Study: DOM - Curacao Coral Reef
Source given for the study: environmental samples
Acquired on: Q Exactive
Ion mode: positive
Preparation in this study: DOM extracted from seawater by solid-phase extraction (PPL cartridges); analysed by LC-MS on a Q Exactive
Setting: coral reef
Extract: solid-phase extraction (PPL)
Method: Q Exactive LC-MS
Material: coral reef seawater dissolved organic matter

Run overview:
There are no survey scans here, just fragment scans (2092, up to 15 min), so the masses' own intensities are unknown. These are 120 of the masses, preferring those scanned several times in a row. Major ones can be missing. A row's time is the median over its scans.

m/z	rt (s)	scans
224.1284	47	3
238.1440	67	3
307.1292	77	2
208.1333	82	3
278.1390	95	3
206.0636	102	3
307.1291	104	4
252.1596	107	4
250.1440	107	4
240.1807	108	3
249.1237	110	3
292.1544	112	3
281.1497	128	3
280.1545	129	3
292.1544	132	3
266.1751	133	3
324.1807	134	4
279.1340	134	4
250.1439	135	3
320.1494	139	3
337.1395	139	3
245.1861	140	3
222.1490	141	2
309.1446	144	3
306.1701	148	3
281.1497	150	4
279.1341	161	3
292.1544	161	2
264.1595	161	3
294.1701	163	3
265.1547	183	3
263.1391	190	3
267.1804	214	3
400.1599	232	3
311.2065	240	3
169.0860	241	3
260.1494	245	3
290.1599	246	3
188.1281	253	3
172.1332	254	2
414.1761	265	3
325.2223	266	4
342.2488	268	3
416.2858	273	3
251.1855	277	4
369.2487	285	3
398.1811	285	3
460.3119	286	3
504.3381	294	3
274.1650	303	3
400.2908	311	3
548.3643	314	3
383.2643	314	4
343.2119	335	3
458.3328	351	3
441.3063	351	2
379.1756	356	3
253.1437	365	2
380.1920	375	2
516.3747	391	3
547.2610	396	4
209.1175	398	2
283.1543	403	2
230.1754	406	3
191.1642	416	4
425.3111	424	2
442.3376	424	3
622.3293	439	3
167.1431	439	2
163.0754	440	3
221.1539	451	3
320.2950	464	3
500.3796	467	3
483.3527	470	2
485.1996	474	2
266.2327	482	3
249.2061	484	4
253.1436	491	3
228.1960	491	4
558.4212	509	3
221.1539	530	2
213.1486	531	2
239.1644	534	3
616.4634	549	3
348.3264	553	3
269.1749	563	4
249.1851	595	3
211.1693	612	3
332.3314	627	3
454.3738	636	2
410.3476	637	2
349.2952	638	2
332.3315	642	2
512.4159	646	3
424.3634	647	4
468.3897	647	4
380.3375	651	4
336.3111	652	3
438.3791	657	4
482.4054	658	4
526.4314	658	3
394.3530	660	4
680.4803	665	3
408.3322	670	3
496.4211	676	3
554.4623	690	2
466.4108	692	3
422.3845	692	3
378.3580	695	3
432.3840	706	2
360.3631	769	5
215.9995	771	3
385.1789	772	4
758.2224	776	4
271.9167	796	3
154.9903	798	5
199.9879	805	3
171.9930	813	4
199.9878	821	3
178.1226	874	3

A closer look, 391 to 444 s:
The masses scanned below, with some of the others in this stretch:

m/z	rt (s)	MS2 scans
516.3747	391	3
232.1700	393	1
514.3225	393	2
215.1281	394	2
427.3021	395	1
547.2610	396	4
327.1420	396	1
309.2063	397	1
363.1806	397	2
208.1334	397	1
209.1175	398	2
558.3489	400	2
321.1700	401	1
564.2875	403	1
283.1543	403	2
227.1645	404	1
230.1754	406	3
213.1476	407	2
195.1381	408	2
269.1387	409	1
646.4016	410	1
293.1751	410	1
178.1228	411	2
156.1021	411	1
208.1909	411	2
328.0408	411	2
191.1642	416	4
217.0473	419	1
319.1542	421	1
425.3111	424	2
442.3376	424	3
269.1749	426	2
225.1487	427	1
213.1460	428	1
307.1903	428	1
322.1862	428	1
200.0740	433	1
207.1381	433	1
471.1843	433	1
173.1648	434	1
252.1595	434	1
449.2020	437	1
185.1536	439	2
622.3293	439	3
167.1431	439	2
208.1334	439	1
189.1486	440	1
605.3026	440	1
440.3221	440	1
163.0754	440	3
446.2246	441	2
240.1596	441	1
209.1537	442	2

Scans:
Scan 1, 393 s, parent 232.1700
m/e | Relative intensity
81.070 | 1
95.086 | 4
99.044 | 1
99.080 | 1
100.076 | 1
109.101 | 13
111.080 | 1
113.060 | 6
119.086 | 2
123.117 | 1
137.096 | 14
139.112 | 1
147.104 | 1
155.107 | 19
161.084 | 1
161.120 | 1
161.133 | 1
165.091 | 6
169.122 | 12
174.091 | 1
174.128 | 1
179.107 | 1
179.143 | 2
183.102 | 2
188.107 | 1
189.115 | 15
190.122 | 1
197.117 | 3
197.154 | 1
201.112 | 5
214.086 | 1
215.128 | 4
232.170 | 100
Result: Ion formula probably C15H22NO+.

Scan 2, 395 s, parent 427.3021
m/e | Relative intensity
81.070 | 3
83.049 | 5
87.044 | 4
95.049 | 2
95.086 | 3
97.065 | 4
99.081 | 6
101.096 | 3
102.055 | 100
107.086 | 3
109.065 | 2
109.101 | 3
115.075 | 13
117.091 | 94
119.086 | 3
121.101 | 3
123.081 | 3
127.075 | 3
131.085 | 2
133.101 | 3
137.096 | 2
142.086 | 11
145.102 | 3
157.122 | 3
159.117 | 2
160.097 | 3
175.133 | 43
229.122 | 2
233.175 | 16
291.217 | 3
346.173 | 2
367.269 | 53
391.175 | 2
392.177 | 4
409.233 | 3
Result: Fragments with one fitting formula: 142.086 C7H12NO2+, 117.091 C6H13O2+, 115.075 C6H11O2+, 102.055 C4H8NO2+, 99.081 C6H11O+. Ranked ion formulas (unconfirmed): C19H43N2O8+ 0.10.

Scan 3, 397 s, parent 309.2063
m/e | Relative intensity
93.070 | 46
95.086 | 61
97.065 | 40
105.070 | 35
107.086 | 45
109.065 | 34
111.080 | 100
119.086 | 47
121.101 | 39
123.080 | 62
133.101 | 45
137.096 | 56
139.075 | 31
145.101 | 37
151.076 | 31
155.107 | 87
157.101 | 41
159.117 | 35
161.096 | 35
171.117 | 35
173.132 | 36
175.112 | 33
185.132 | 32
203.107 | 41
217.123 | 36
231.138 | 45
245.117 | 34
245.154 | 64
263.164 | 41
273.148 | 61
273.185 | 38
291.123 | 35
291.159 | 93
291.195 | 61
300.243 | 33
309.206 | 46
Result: Ion formula probably C18H29O4+. Estimated probability 0.89.
Assigned peaks:
309.206 precursor
291.195 C18H27O3+
273.185 C18H25O2+
263.164 C16H23O3+
245.154 C16H21O2+
231.138 C15H19O2+
175.112 C12H15O+
173.132 C13H17+
161.096 C11H13O+
159.117 C12H15+
157.101 C12H13+
155.107 C9H15O2+
151.076 C9H11O2+
145.101 C11H13+
139.075 C8H11O2+
137.096 C9H13O+
133.101 C10H13+
123.080 C8H11O+
121.101 C9H13+
119.086 C9H11+
111.080 C7H11O+
109.065 C7H9O+
107.086 C8H11+
105.070 C8H9+
97.065 C6H9O+
95.086 C7H11+
93.070 C7H9+

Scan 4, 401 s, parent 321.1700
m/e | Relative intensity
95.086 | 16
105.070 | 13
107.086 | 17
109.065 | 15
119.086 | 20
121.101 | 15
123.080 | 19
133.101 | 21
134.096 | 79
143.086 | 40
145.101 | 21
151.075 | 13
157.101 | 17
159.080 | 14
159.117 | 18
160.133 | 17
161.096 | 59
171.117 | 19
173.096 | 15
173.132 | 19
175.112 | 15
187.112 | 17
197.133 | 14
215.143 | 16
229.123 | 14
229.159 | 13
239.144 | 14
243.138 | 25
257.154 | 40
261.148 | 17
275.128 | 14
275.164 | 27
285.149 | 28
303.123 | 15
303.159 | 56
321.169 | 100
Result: C18H25O5+; most likely C18H24O5 as [M+H]+. No structure assigned. Estimated probability 0.86.
Assigned peaks:
321.169 precursor
303.159 C18H23O4+
285.149 C18H21O3+
275.164 C17H23O3+
275.128 C16H19O4+
261.148 C16H21O3+
257.154 C17H21O2+
243.138 C16H19O2+
239.144 C17H19O+
229.159 C16H21O+
229.123 C15H17O2+
215.143 C15H19O+
197.133 C15H17+
187.112 C13H15O+
175.112 C12H15O+
173.132 C13H17+
173.096 C12H13O+
171.117 C13H15+
161.096 C11H13O+
159.117 C12H15+
159.080 C11H11O+
157.101 C12H13+
151.075 C9H11O2+
145.101 C11H13+
143.086 C11H11+
133.101 C10H13+
123.080 C8H11O+
121.101 C9H13+
119.086 C9H11+
109.065 C7H9O+
107.086 C8H11+
105.070 C8H9+
95.086 C7H11+

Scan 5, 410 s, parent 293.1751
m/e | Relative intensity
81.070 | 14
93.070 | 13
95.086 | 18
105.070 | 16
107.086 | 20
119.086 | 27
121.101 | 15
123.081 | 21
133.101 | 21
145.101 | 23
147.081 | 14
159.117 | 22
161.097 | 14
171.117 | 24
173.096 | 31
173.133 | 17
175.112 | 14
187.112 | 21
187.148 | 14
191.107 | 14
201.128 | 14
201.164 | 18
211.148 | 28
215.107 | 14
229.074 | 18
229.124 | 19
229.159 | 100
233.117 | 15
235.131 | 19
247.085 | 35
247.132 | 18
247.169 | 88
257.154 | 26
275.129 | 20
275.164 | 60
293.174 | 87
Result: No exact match. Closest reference: parthenolide, C=C1C(=O)OC2C1CCC(C)=CCCC1(C)OC21 ([M+H]+ 249.1485), shifted by +44.0262 (+C2H4O). Ion C17H25O4+, neutral C17H24O4. The scaffold is a hypothesis.
Assigned peaks:
293.174 precursor
275.164 C17H23O3+
257.154 C17H21O2+
247.169 C16H23O2+
247.132 C15H19O3+
233.117 C14H17O3+
229.159 C16H21O+
215.107 C14H15O2+
201.128 C14H17O+
191.107 C12H15O2+
187.148 C14H19+
187.112 C13H15O+
175.112 C12H15O+
173.096 C12H13O+
171.117 C13H15+
161.097 C11H13O+
159.117 C12H15+
147.081 C10H11O+
145.101 C11H13+
133.101 C10H13+
123.081 C8H11O+
121.101 C9H13+
119.086 C9H11+
107.086 C8H11+
105.070 C8H9+
95.086 C7H11+
93.070 C7H9+
81.070 C6H9+

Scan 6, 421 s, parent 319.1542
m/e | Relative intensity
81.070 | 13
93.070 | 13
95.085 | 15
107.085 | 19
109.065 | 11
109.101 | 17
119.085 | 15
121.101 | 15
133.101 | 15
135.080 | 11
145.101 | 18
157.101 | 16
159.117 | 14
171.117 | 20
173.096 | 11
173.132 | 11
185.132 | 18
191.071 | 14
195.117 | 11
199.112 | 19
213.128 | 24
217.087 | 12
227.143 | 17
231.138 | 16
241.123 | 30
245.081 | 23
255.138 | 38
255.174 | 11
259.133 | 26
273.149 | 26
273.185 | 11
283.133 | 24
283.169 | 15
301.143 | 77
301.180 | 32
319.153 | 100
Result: C18H23O5+; most likely C18H22O5 as [M+H]+. No structure assigned. Estimated probability 0.88.
Assigned peaks:
319.153 precursor
301.143 C18H21O4+
283.133 C18H19O3+
273.149 C17H21O3+
259.133 C16H19O3+
255.138 C17H19O2+
245.081 C14H13O4+
241.123 C16H17O2+
231.138 C15H19O2+
227.143 C16H19O+
217.087 C13H13O3+
213.128 C15H17O+
199.112 C14H15O+
195.117 C15H15+
191.071 C11H11O3+
185.132 C14H17+
173.132 C13H17+
173.096 C12H13O+
171.117 C13H15+
159.117 C12H15+
157.101 C12H13+
145.101 C11H13+
135.080 C9H11O+
133.101 C10H13+
121.101 C9H13+
119.085 C9H11+
109.101 C8H13+
109.065 C7H9O+
107.085 C8H11+
95.085 C7H11+
93.070 C7H9+
81.070 C6H9+

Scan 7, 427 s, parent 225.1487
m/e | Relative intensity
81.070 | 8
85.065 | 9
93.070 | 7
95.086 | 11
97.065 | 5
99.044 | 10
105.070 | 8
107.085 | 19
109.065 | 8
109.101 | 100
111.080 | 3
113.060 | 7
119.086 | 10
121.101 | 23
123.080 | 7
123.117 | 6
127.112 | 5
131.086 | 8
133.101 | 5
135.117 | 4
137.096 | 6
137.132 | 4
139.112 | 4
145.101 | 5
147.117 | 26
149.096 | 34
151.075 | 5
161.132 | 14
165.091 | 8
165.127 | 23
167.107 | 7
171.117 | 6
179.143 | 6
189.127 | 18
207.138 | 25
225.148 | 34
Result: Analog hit: 7-methylidene-10-oxo-4-propan-2-ylundec-5-enoic acid | C=C(C=CC(CCC(=O)O)C(C)C)CCC(C)=O | [M+H]+ | delta -28.0313 | -C2H4. Ion C13H21O3+, neutral C13H20O3. The formula is firmer than the structure.
Assigned peaks:
225.148 precursor
207.138 C13H19O2+
189.127 C13H17O+
171.117 C13H15+
167.107 C10H15O2+
165.127 C11H17O+
165.091 C10H13O2+
161.132 C12H17+
151.075 C9H11O2+
149.096 C10H13O+
147.117 C11H15+
145.101 C11H13+
139.112 C9H15O+
137.096 C9H13O+
135.117 C10H15+
133.101 C10H13+
131.086 C10H11+
127.112 C8H15O+
123.080 C8H11O+
121.101 C9H13+
119.086 C9H11+
113.060 C6H9O2+
111.080 C7H11O+
109.101 C8H13+
109.065 C7H9O+
107.085 C8H11+
105.070 C8H9+
99.044 C5H7O2+
97.065 C6H9O+
95.086 C7H11+
93.070 C7H9+
85.065 C5H9O+
81.070 C6H9+

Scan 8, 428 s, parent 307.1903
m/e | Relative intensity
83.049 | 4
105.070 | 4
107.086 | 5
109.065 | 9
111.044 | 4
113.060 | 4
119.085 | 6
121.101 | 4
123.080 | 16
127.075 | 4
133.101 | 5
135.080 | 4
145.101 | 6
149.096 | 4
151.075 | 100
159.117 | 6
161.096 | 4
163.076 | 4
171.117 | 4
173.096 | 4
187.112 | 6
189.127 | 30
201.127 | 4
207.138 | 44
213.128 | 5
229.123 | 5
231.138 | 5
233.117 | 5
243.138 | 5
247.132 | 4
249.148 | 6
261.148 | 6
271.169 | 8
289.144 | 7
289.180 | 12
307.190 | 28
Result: Ion formula C18H27O4+; adduct and structure open. Estimated probability 1.00.
Assigned peaks:
307.190 precursor
289.180 C18H25O3+
271.169 C18H23O2+
261.148 C16H21O3+
249.148 C15H21O3+
243.138 C16H19O2+
233.117 C14H17O3+
231.138 C15H19O2+
229.123 C15H17O2+
213.128 C15H17O+
207.138 C13H19O2+
189.127 C13H17O+
187.112 C13H15O+
173.096 C12H13O+
159.117 C12H15+
151.075 C9H11O2+
149.096 C10H13O+
145.101 C11H13+
133.101 C10H13+
127.075 C7H11O2+
123.080 C8H11O+
121.101 C9H13+
119.085 C9H11+
109.065 C7H9O+
107.086 C8H11+

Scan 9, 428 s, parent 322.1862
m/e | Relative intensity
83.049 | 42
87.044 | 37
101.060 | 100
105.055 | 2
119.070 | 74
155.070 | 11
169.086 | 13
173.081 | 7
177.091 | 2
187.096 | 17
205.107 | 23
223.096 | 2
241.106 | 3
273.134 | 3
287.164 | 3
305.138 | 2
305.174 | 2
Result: C14H28NO7+; most likely C14H24O7 as [M+NH4]+. No structure assigned. Estimated probability 0.99.
Chance of each structure for C14H24O7 [M+NH4]+:
0.14 COC(=O)CC(C)OC(=O)CC(C)OC(=O)CC(C)OC
0.86 other
Assigned peaks:
205.107 C9H17O5+
187.096 C9H15O4+
173.081 C8H13O4+
169.086 C9H13O3+
155.070 C8H11O3+
119.070 C5H11O3+
101.060 C5H9O2+
87.044 C4H7O2+
83.049 C5H7O+

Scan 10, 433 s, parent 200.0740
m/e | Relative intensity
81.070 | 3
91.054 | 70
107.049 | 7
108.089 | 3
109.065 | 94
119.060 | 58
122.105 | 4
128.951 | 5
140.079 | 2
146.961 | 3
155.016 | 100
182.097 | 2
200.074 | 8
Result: Ion formula C9H14NO2S+; adduct and structure open. Estimated probability 1.00.
Assigned peaks:
200.074 precursor
155.016 C7H7O2S+
109.065 C7H9O+
107.049 C7H7O+
91.054 C7H7+

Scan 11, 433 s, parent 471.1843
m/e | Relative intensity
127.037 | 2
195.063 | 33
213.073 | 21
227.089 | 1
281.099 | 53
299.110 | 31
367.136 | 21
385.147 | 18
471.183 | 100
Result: Likely CC(O)CC(=O)OC(C)CC(=O)OC(C)CC(=O)OC(C)CC(=O)OC(C)CC(=O)O (C20H32O11, [M+Na]+). Estimated probability 0.78.
Chance of each structure for C20H32O11 [M+Na]+:
0.78 CC(O)CC(=O)OC(C)CC(=O)OC(C)CC(=O)OC(C)CC(=O)OC(C)CC(=O)O
0.22 other
Assigned peaks:
471.183 precursor
385.147 C16H26NaO9+
367.136 C16H24NaO8+
299.110 C12H20NaO7+
281.099 C12H18NaO6+
213.073 C8H14NaO5+
195.063 C8H12NaO4+

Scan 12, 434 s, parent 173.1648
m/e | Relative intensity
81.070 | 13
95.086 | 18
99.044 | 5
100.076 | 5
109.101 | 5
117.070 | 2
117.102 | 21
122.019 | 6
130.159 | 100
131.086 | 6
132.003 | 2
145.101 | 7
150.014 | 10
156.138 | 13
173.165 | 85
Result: C9H21N2O+; most likely C9H20N2O as [M+H]+. No structure assigned. Estimated probability 0.99. Likely class: Organic carbonic acids and derivatives.
Chance of each structure for C9H20N2O [M+H]+:
0.37 1,1-dibutylurea, CCCCN(CCCC)C(N)=O
0.63 other
Assigned peaks:
173.165 precursor
156.138 C9H18NO+
130.159 C8H20N+
117.102 C5H13N2O+
109.101 C8H13+
100.076 C5H10NO+
95.086 C7H11+
81.070 C6H9+

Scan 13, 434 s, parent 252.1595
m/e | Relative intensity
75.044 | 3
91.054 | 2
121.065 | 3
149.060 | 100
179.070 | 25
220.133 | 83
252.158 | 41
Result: C14H22NO3+; most likely C14H21NO3 as [M+H]+. No structure assigned. Estimated probability 1.00.
Chance of each structure for C14H21NO3 [M+H]+:
0.14 CCN(CC)C(=O)c1cccc(C(OC)OC)c1 (in silico)
0.04 N,N-diethyl-4-methoxy-3-(methoxymethyl)benzamide, CCN(CC)C(=O)c1ccc(OC)c(COC)c1
0.82 other
Assigned peaks:
252.158 precursor
220.133 C13H18NO2+
179.070 C10H11O3+
149.060 C9H9O2+

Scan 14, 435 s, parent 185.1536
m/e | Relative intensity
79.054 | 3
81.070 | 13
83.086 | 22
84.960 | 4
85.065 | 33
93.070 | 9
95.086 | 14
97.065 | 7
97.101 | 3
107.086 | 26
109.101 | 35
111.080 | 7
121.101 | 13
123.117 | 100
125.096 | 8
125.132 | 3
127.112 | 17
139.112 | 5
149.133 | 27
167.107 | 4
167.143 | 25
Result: C11H21O2+; most likely C11H20O2 as [M+H]+. No structure assigned. Estimated probability 0.95.
Assigned peaks:
167.143 C11H19O+
149.133 C11H17+
139.112 C9H15O+
127.112 C8H15O+
125.096 C8H13O+
123.117 C9H15+
121.101 C9H13+
111.080 C7H11O+
109.101 C8H13+
107.086 C8H11+
97.065 C6H9O+
95.086 C7H11+
93.070 C7H9+
85.065 C5H9O+
83.086 C6H11+
81.070 C6H9+

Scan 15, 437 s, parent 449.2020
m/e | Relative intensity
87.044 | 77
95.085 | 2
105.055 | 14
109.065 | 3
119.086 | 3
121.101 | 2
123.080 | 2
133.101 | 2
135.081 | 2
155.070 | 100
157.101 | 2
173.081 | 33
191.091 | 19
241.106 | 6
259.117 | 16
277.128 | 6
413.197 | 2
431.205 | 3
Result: Elutes with scan 11, and together they fit one molecule, C20H32O11, as [M+Na]+ there and [M+H]+ here. That would make the ion C20H33O11+.
Assigned peaks:
277.128 C12H21O7+
259.117 C12H19O6+
191.091 C8H15O5+
173.081 C8H13O4+
155.070 C8H11O3+
105.055 C4H9O3+
87.044 C4H7O2+

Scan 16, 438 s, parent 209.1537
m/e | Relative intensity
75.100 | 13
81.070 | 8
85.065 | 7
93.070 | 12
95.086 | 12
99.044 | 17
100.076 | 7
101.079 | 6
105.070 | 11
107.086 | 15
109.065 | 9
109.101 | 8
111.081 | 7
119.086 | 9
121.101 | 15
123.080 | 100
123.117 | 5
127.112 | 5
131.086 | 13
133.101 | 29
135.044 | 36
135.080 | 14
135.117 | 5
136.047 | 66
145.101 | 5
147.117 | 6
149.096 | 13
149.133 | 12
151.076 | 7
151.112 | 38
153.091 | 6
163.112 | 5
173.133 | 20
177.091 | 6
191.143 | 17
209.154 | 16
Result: C13H21O2+; most likely C13H20O2 as [M+H]+. No structure assigned. Estimated probability 0.93.
Assigned peaks:
209.154 precursor
191.143 C13H19O+
173.133 C13H17+
163.112 C11H15O+
153.091 C9H13O2+
151.112 C10H15O+
151.076 C9H11O2+
149.133 C11H17+
149.096 C10H13O+
147.117 C11H15+
145.101 C11H13+
135.117 C10H15+
135.080 C9H11O+
133.101 C10H13+
131.086 C10H11+
127.112 C8H15O+
123.117 C9H15+
123.080 C8H11O+
121.101 C9H13+
119.086 C9H11+
111.081 C7H11O+
109.101 C8H13+
109.065 C7H9O+
107.086 C8H11+
105.070 C8H9+
99.044 C5H7O2+
95.086 C7H11+
93.070 C7H9+
85.065 C5H9O+
81.070 C6H9+

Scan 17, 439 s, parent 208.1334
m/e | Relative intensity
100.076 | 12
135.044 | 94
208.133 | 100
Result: Ion formula C12H18NO2+; adduct and structure open. Estimated probability 1.00.
Assigned peaks:
208.133 precursor
135.044 C8H7O2+
100.076 C5H10NO+

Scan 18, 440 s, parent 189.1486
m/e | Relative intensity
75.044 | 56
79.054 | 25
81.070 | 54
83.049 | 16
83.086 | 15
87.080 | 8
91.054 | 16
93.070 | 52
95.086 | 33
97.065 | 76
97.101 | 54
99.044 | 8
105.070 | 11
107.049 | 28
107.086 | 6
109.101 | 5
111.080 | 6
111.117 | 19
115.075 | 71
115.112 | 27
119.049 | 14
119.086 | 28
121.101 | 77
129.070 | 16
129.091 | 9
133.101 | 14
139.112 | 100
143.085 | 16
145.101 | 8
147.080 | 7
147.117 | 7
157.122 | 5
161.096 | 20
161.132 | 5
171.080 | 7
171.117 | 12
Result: C10H21O3+; most likely C10H20O3 as [M+H]+. No structure assigned. Estimated probability 0.99.
Chance of each structure for C10H20O3 [M+H]+:
0.15 methyl (3r)-3-hydroxynonanoate, CCCCCCC(O)CC(=O)OC
0.85 other
Assigned peaks:
157.122 C9H17O2+
139.112 C9H15O+
129.091 C7H13O2+
121.101 C9H13+
119.086 C9H11+
115.112 C7H15O+
115.075 C6H11O2+
111.117 C8H15+
111.080 C7H11O+
109.101 C8H13+
107.086 C8H11+
105.070 C8H9+
99.044 C5H7O2+
97.101 C7H13+
97.065 C6H9O+
95.086 C7H11+
93.070 C7H9+
91.054 C7H7+
87.080 C5H11O+
83.086 C6H11+
83.049 C5H7O+
81.070 C6H9+
79.054 C6H7+
75.044 C3H7O2+

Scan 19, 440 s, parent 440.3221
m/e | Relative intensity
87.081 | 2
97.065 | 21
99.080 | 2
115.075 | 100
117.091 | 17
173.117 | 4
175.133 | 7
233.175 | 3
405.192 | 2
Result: C21H46NO8+; most likely C21H42O8 as [M+NH4]+. No structure assigned. Estimated probability 0.99. Likely class: Organooxygen compounds.
Chance of each structure for C21H42O8 [M+NH4]+:
0.13 CC(O)COC(C)COC(C)COC(C)COC(C)COC(C)COCC1CO1 (in silico)
0.87 other
Assigned peaks:
175.133 C9H19O3+
173.117 C9H17O3+
117.091 C6H13O2+
115.075 C6H11O2+
97.065 C6H9O+

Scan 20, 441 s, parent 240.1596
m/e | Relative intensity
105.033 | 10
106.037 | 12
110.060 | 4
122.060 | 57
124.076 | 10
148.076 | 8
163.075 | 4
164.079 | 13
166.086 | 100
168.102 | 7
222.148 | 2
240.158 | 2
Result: C13H22NO3+; most likely C13H21NO3 as [M+H]+. No structure assigned. Estimated probability 0.96.
Assigned peaks:
240.158 precursor
168.102 C9H14NO2+
166.086 C9H12NO2+
163.075 C10H11O2+
124.076 C7H10NO+
122.060 C7H8NO+
105.033 C7H5O+

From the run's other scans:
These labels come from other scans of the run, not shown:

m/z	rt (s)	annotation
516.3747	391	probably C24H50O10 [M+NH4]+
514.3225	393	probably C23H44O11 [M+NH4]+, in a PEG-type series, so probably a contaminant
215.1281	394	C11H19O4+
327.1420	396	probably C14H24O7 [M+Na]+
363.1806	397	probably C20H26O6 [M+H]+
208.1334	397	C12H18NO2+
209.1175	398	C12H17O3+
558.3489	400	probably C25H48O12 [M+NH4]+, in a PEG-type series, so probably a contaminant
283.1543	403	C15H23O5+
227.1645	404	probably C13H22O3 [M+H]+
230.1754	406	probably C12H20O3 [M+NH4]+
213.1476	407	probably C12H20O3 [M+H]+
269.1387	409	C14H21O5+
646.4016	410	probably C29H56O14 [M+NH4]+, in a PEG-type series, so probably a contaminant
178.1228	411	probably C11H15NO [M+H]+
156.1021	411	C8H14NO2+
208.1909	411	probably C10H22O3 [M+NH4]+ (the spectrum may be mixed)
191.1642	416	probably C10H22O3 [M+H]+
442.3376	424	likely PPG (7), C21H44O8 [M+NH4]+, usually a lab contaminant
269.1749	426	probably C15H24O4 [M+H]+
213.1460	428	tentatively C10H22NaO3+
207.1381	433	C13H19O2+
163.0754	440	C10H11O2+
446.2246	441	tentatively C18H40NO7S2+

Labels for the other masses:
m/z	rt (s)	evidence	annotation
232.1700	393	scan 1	tentatively C15H22NO+
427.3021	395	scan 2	unassigned
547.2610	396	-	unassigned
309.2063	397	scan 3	tentatively C18H29O4+
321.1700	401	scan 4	probably C18H24O5 [M+H]+
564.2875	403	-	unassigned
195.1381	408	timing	probably [M+H-H2O]+ of the molecule that gives 230.1754 (C12H20O3)
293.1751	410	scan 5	probably C17H24O4 [M+H]+
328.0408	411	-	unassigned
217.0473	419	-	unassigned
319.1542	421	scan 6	probably C18H22O5 [M+H]+
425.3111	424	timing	probably [M+H]+ of the molecule that gives 442.3376 (likely PPG (7)), usually a lab contaminant
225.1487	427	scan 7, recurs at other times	probably C13H20O3 [M+H]+ (perhaps background, or a peak's tail)
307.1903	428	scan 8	C18H27O4+
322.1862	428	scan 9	probably C14H24O7 [M+NH4]+
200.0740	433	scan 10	C9H14NO2S+
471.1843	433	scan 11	likely CC(O)CC(=O)OC(C)CC(=O)OC(C)CC(=O)OC(C)CC(=O)OC(C)CC(=O)O, C20H32O11 [M+Na]+
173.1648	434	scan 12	probably C9H20N2O [M+H]+
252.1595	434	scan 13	probably C14H21NO3 [M+H]+
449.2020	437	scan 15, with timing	probably [M+H]+ of the molecule that gives 471.1843 (C20H32O11)
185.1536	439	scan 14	probably C11H20O2 [M+H]+
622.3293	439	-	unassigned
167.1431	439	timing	probably [M+H-H2O]+ of the molecule that gives 185.1536 (C11H20O2)
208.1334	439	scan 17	C12H18NO2+
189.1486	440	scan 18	probably C10H20O3 [M+H]+
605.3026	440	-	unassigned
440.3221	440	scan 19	probably C21H42O8 [M+NH4]+
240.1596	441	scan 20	probably C13H21NO3 [M+H]+
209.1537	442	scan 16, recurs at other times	probably C13H20O2 [M+H]+ (perhaps background, or a peak's tail)

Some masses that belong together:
- At 406 s, 2 masses probably come from one molecule, C12H20O3: 230.1754 [M+NH4]+ and 195.1381 [M+H-H2O]+.
- At 424 s, 2 masses probably come from one molecule, likely PPG (7) (C21H44O8), usually a lab contaminant: 442.3376 [M+NH4]+ and 425.3111 [M+H]+.
- At 433 s, 2 masses probably come from one molecule, likely CC(O)CC(=O)OC(C)CC(=O)OC(C)CC(=O)OC(C)CC(=O)OC(C)CC(=O)O (C20H32O11): 471.1843 [M+Na]+ and 449.2020 [M+H]+.
- At 439 s, 2 masses probably come from one molecule, C11H20O2: 185.1536 [M+H]+ and 167.1431 [M+H-H2O]+.